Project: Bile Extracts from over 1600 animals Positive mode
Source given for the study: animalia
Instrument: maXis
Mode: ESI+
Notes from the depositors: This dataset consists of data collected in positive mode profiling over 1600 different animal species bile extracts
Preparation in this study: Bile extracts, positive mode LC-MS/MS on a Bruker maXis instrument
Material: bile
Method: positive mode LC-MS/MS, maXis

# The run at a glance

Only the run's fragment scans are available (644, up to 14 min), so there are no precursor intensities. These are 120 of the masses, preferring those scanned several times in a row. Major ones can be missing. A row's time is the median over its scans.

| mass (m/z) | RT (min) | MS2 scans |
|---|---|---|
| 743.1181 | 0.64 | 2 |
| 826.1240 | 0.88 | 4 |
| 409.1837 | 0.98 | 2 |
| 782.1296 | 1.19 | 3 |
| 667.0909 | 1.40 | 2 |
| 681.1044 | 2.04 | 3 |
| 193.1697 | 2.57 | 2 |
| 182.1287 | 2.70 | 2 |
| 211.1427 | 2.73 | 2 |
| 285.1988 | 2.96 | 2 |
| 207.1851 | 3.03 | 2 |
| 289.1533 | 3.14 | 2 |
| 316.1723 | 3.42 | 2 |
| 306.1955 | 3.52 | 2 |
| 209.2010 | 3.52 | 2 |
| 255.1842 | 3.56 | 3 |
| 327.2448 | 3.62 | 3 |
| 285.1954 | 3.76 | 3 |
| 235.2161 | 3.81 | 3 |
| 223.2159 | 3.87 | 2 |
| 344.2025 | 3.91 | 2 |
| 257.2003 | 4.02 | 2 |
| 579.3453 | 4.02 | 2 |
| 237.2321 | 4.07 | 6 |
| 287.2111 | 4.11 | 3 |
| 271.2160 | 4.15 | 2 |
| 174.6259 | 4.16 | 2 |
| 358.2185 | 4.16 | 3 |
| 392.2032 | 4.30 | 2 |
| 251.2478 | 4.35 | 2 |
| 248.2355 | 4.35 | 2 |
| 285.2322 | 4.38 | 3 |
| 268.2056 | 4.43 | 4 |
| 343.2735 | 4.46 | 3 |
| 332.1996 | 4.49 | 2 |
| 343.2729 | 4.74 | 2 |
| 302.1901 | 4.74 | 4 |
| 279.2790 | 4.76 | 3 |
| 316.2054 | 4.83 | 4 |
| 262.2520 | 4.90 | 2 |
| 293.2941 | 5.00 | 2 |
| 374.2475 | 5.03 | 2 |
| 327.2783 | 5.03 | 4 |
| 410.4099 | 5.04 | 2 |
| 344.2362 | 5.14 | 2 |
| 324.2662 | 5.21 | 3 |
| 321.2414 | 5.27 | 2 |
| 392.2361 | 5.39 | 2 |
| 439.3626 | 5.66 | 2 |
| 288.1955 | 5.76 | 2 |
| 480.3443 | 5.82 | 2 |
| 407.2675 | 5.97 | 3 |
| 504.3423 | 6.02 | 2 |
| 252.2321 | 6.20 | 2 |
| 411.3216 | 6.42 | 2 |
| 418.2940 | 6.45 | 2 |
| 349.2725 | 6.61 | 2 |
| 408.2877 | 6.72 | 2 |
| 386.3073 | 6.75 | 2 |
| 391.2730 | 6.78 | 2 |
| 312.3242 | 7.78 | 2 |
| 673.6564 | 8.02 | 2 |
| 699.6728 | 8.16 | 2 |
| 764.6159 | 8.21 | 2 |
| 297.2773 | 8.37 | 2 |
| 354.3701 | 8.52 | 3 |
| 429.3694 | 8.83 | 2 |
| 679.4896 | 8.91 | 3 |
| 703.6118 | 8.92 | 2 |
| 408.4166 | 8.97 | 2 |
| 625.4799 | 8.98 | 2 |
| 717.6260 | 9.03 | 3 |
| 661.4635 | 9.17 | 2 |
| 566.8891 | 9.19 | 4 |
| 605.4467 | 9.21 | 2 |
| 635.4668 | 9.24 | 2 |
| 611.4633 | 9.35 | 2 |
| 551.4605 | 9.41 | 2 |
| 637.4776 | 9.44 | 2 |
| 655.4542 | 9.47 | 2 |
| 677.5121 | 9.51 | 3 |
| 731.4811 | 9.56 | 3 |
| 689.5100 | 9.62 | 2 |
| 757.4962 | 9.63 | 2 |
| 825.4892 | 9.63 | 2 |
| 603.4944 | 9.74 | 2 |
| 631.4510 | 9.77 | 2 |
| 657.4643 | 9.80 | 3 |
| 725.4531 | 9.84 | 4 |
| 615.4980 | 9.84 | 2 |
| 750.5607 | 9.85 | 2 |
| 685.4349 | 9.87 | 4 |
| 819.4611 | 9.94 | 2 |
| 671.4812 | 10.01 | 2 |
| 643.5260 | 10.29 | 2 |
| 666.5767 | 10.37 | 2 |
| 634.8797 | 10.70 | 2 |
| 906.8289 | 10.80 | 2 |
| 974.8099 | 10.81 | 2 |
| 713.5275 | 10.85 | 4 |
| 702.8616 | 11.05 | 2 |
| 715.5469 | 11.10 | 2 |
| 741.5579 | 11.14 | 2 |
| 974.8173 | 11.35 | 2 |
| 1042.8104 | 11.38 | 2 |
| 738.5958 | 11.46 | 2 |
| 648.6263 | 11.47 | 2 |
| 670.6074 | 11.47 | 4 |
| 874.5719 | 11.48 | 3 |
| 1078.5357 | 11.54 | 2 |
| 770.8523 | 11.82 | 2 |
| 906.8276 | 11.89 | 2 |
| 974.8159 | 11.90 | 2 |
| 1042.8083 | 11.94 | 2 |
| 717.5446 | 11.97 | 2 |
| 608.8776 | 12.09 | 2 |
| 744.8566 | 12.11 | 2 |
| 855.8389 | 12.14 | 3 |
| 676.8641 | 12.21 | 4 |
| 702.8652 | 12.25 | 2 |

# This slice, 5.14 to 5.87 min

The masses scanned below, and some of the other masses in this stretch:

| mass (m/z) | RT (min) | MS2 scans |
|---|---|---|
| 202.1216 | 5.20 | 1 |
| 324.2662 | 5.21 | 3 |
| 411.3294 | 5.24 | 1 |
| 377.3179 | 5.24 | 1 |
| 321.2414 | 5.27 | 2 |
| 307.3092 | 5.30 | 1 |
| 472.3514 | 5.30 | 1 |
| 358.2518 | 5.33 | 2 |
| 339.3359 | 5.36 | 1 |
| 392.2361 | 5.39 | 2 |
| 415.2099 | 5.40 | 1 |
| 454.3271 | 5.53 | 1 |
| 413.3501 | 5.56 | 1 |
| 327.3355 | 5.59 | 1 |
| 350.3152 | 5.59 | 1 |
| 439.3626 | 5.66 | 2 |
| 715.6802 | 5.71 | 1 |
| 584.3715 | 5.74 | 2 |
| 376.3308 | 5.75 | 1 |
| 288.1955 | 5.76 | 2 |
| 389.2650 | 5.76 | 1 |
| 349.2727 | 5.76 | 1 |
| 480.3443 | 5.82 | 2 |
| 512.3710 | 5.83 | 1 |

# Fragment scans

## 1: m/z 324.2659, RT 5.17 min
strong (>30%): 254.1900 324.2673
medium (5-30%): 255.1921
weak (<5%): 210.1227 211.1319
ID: Formula candidates: C23H34N+ 0.45.

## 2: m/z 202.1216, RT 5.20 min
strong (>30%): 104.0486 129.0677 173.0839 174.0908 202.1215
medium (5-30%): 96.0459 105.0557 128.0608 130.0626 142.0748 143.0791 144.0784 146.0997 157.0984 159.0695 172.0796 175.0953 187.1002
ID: Ion C13H16NO+, likely [M+H]+ of C13H15NO; structure open. Estimated probability 0.77.
Annotated peaks:
- 104.0486 C7H6N+
- 174.0908 C11H12NO+
- 202.1215 C13H16NO+ precursor

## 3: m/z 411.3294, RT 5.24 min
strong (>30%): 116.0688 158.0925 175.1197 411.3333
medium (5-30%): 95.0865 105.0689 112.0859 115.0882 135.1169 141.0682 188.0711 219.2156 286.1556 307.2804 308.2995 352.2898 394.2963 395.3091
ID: Ion formula probably C22H43N4O3+. Estimated probability 0.59. Class: Carboxylic acids and derivatives.
Annotated peaks:
- 95.0865 C7H11+
- 105.0689 C8H9+
- 112.0859 C5H10N3+
- 135.1169 C10H15+
- 141.0682 C11H9+
- 158.0925 C6H12N3O2+
- 175.1197 C6H15N4O2+
- 188.0711 C11H10NO2+
- 219.2156 C10H27N4O+
- 411.3333 C22H43N4O3+ precursor

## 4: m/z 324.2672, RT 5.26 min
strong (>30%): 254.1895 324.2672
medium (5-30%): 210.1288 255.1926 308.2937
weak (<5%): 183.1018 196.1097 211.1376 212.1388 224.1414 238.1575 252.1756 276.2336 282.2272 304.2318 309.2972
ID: Formula candidates: C23H34N+ 0.46.

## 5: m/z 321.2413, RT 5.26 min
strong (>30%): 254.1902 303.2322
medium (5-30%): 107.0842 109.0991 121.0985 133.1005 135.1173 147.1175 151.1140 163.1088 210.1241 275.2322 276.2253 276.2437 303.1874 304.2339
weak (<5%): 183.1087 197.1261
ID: Ion C20H33O3+, likely [M+H]+ of C20H32O3; structure open.

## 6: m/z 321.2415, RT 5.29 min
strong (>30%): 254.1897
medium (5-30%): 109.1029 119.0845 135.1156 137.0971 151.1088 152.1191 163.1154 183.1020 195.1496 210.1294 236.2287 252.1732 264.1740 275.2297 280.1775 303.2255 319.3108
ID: Composition C20H33O3+; not identified further. Estimated probability 0.92.
Annotated peaks:
- 119.0845 C9H11+
- 135.1156 C10H15+
- 137.0971 C9H13O+
- 183.1020 C10H15O3+

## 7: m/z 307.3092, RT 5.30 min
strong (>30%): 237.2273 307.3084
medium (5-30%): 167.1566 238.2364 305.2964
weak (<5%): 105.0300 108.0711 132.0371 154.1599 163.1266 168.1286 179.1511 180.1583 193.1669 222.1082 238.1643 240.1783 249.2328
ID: Ion formula probably C20H39N2+. This ion alone may not settle the call.

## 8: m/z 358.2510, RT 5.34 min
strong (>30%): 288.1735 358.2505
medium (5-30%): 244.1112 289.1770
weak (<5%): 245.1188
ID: Ion formula probably C26H32N+. Estimated probability 0.59.
Annotated peaks:
- 244.1112 C18H14N+
- 288.1735 C21H22N+
- 358.2505 C26H32N+ precursor

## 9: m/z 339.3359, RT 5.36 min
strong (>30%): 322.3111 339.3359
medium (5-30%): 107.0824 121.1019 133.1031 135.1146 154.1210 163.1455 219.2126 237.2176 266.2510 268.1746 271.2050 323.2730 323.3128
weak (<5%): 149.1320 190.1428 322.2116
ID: Likely the lipid FA 17:1 amide of putrescine (C21H42N2O, [M+H]+). Estimated probability 0.76.
Annotated peaks:
- 121.1019 C9H13+
- 149.1320 C11H17+
- 154.1210 C9H16NO+
- 322.3111 C21H40NO+
- 339.3359 C21H43N2O+ precursor

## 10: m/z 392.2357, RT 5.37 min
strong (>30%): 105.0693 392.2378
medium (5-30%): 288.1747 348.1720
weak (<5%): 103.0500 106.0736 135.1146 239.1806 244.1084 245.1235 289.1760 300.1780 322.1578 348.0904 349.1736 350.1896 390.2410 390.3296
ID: Formula candidates: C21H34N3O2S+ 0.08.

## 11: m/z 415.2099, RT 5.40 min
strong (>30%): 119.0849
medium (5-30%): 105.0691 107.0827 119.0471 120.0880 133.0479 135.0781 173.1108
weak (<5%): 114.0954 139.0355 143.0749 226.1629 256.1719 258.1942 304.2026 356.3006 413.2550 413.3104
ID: Ion C24H31O6+, likely [M+H]+ of C24H30O6; structure open. Estimated probability 0.78.
Annotated peaks:
- 105.0691 C8H9+
- 119.0849 C9H11+
- 133.0479 C5H9O4+

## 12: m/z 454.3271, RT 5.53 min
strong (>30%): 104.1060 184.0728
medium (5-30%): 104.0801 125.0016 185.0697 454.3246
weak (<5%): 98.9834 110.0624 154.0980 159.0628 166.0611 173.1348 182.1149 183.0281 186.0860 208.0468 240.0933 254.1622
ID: Likely the lipid LPC O-14:0 (C22H48NO6P, [M+H]+). Estimated probability 0.75.
Annotated peaks:
- 104.1060 C5H14NO+
- 166.0611 C5H13NO3P+
- 184.0728 C5H15NO4P+
- 454.3246 C22H49NO6P+ precursor

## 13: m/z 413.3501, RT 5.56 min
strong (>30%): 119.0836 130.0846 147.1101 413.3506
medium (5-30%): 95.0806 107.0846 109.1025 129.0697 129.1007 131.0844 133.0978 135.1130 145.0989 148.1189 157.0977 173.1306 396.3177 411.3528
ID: Likely C16:0 N-Acyl Arginine, CCCCCCCCCCCCCCCC(=O)NC(CCCN=C(N)N)C(=O)O or a close isomer (C22H44N4O3, [M+H]+). A better scan would help confirm this. Estimated probability 0.81.
Annotated peaks:
- 107.0846 C8H11+
- 109.1025 C8H13+
- 129.0697 C10H9+
- 129.1007 C6H13N2O+
- 131.0844 C10H11+
- 133.0978 C5H13N2O2+
- 135.1130 C5H15N2O2+
- 157.0977 C7H13N2O2+
- 173.1306 C13H17+
- 396.3177 C22H42N3O3+
- 413.3506 C22H45N4O3+ precursor
Possible structures for C22H44N4O3 [M+H]+ (probability):
- 0.27 C16:0 N-Acyl Arginine, CCCCCCCCCCCCCCCC(=O)NC(CCCN=C(N)N)C(=O)O
- 0.73 something else

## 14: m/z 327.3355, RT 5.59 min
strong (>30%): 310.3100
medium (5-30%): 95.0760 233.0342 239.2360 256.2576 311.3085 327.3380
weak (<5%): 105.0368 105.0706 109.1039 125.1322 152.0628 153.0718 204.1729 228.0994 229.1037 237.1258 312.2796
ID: Ion C20H43N2O+, likely [M+H]+ of C20H42N2O; structure open. A better scan would help confirm this. Estimated probability 0.79.
Annotated peaks:
- 239.2360 C16H31O+
- 310.3100 C20H40NO+
- 327.3380 C20H43N2O+ precursor
Possible structures for C20H42N2O [M+H]+ (probability):
- 0.09 N-(2-aminoethyl)octadecanamide, CCCCCCCCCCCCCCCCCC(=O)NCCN
- 0.07 palmitoylputrescine, CCCCCCCCCCCCCCCC(=O)NCCCCN
- 0.03 4-amino-N-hexadecylbutanamide, CCCCCCCCCCCCCCCCNC(=O)CCCN
- 0.81 something else

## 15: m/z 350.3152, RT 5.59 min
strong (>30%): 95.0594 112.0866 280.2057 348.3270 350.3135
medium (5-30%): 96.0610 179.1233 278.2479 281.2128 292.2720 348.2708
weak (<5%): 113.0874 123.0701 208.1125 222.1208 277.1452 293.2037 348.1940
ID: Ion C21H40N3O+, likely [M+H]+ of C21H39N3O; structure open. Estimated probability 0.82.
Annotated peaks:
- 95.0594 C5H7N2+
- 112.0866 C5H10N3+
- 278.2479 C18H32NO+
- 292.2720 C18H34N3+
- 350.3135 C21H40N3O+ precursor
Possible structures for C21H39N3O [M+H]+ (probability):
- 0.15 histamine-C16:0, CCCCCCCCCCCCCCCC(=O)NCCc1ncc[nH]1
- 0.85 something else

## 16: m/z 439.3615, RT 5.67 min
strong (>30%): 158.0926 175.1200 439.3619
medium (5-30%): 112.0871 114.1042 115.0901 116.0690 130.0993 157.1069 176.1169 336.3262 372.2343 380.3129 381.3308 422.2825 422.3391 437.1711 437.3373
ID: Ion C24H47N4O3+, likely [M+H]+ of C24H46N4O3; structure open. Estimated probability 0.94. Class: Carboxylic acids and derivatives.
Annotated peaks:
- 112.0871 C5H10N3+
- 157.1069 C6H13N4O+
- 158.0926 C6H12N3O2+
- 176.1169 C10H14N3+
- 336.3262 C22H42NO+
- 380.3129 C23H42NO3+
- 422.3391 C24H44N3O3+
- 439.3619 C24H47N4O3+ precursor

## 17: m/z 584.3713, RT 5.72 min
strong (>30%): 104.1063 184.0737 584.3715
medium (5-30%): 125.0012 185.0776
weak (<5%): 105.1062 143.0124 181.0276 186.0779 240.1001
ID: lysophosphatidylcholine; LPC 23:5; C31H54NO7P; [M+H]+.
Annotated peaks:
- 104.1063 C5H14NO+
- 125.0012 C2H6O4P+
- 584.3715 C31H55NO7P+ precursor

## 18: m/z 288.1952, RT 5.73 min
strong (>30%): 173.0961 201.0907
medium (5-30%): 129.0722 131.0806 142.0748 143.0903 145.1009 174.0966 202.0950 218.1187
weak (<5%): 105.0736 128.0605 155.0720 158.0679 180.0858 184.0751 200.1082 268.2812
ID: Ion formula probably C18H26NO2+. Estimated probability 0.85.
Annotated peaks:
- 145.1009 C11H13+
- 173.0961 C12H13O+
- 200.1082 C13H14NO+
- 201.0907 C13H13O2+
- 218.1187 C13H16NO2+

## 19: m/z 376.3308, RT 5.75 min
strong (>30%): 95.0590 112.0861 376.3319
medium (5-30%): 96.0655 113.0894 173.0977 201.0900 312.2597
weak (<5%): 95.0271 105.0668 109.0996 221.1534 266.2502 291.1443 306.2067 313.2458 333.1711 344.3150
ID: Ion C23H42N3O+, likely [M+H]+ of C23H41N3O; structure open. Estimated probability 0.91. Class: Fatty Acyls. A better scan would help confirm this.
Annotated peaks:
- 95.0590 C5H7N2+
- 112.0861 C5H10N3+
- 376.3319 C23H42N3O+ precursor

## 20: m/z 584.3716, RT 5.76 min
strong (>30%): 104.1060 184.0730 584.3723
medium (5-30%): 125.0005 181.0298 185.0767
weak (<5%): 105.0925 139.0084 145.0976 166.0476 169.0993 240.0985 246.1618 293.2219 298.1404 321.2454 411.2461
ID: [M+H]+ of LPC 23:5, C31H54NO7P (rule-based lipid annotation).
Annotated peaks:
- 104.1060 C5H14NO+
- 125.0005 C2H6O4P+
- 184.0730 C5H15NO4P+
- 584.3723 C31H55NO7P+ precursor

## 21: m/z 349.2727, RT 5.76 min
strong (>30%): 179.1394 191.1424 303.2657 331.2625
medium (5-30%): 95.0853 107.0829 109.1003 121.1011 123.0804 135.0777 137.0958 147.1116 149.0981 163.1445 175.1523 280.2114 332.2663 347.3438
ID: Composition C22H37O3+; not identified further. A better scan would help confirm this. Estimated probability 0.97.
Annotated peaks:
- 95.0853 C7H11+
- 109.1003 C8H13+
- 121.1011 C9H13+
- 123.0804 C8H11O+
- 137.0958 C9H13O+
- 191.1424 C13H19O+
- 303.2657 C21H35O+
- 331.2625 C22H35O2+
Possible structures for C22H36O3 [M+H]+ (probability):
- 0.09 10-(4-octylfuran-3-yl)dec-8-enoic acid, CCCCCCCCc1cocc1CC=CCCCCCCC(=O)O
- 0.06 12,15-Epoxy-13,14-dimethyleicosa-10,12,14-trienoic acid, CCCCCc1oc(C=CCCCCCCCCC(=O)O)c(C)c1C
- 0.03 20-(oxiren-2-yl)icosa-17,19-dienoic acid, O=C(O)CCCCCCCCCCCCCCCC=CC=CC1=CO1
- 0.03 CC(CCCCCC1C(=O)CCC1C=CCC1CCCCC1)C(=O)O
- 0.03 CC=CCCCC=CC1CCC(=O)C1CCCCCC(C)(C)C(=O)O
- 0.76 something else

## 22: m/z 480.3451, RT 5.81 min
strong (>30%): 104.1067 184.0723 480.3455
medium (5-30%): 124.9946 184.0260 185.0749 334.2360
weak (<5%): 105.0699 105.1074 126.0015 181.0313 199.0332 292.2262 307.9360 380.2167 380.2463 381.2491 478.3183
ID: Ion C24H51NO6P+, likely [M+H]+ of C24H50NO6P; structure open. Estimated probability 0.95. Class: Glycerophospholipids.
Annotated peaks:
- 104.1067 C5H14NO+
- 184.0723 C5H15NO4P+
- 480.3455 C24H51NO6P+ precursor

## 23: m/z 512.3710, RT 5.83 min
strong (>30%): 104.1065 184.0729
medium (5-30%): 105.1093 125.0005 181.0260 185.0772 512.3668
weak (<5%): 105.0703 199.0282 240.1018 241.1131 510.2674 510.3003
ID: Composition C25H55NO7P+; not identified further. Estimated probability 0.99. Class: Glycerophospholipids.
Annotated peaks:
- 104.1065 C5H14NO+
- 125.0005 C2H6O4P+
- 181.0260 C5H10O5P+
- 184.0729 C5H15NO4P+
- 512.3668 C25H55NO7P+ precursor

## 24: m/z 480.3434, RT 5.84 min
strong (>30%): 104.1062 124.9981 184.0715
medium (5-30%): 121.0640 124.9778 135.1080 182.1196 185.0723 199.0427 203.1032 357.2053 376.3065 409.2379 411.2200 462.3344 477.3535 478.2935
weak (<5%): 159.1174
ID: Tentatively the lipid LPC O-16:1 (C24H50NO6P, [M+H]+). Estimated probability 0.63.
Annotated peaks:
- 104.1062 C5H14NO+
- 121.0640 C8H9O+
- 124.9981 C2H6O4P+
- 159.1174 C12H15+
- 184.0715 C5H15NO4P+
- 462.3344 C24H49NO5P+

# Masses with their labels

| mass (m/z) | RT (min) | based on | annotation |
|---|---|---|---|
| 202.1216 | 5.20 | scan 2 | probably C13H15NO [M+H]+ |
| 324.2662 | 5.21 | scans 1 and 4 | unassigned |
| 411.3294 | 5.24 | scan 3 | tentatively C22H43N4O3+ |
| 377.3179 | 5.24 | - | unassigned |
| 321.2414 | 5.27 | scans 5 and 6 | probably C20H32O3 [M+H]+ |
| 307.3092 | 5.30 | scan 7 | tentatively C20H39N2+ |
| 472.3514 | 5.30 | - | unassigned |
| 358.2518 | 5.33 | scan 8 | tentatively C26H32N+ |
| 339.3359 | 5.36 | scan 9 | likely FA 17:1 amide of putrescine, C21H42N2O [M+H]+ |
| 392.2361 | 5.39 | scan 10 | unassigned |
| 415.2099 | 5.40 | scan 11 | probably C24H30O6 [M+H]+ |
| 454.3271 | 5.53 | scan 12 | likely LPC O-14:0, C22H48NO6P [M+H]+ |
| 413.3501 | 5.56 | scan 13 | likely C16:0 N-Acyl Arginine or an isomer, C22H44N4O3 [M+H]+ |
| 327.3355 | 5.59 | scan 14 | probably C20H42N2O [M+H]+ |
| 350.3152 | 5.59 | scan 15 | probably C21H39N3O [M+H]+ |
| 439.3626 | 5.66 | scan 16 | probably C24H46N4O3 [M+H]+ |
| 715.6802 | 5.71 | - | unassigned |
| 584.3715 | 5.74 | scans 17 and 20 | LPC 23:5, C31H54NO7P [M+H]+ |
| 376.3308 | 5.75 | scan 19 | probably C23H41N3O [M+H]+ |
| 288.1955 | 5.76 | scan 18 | tentatively C18H26NO2+ |
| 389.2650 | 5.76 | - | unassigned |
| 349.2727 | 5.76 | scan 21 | probably C22H37O3+ |
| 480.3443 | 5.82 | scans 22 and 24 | tentatively LPC O-16:1, C24H50NO6P [M+H]+ |
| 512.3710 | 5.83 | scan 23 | C25H55NO7P+ |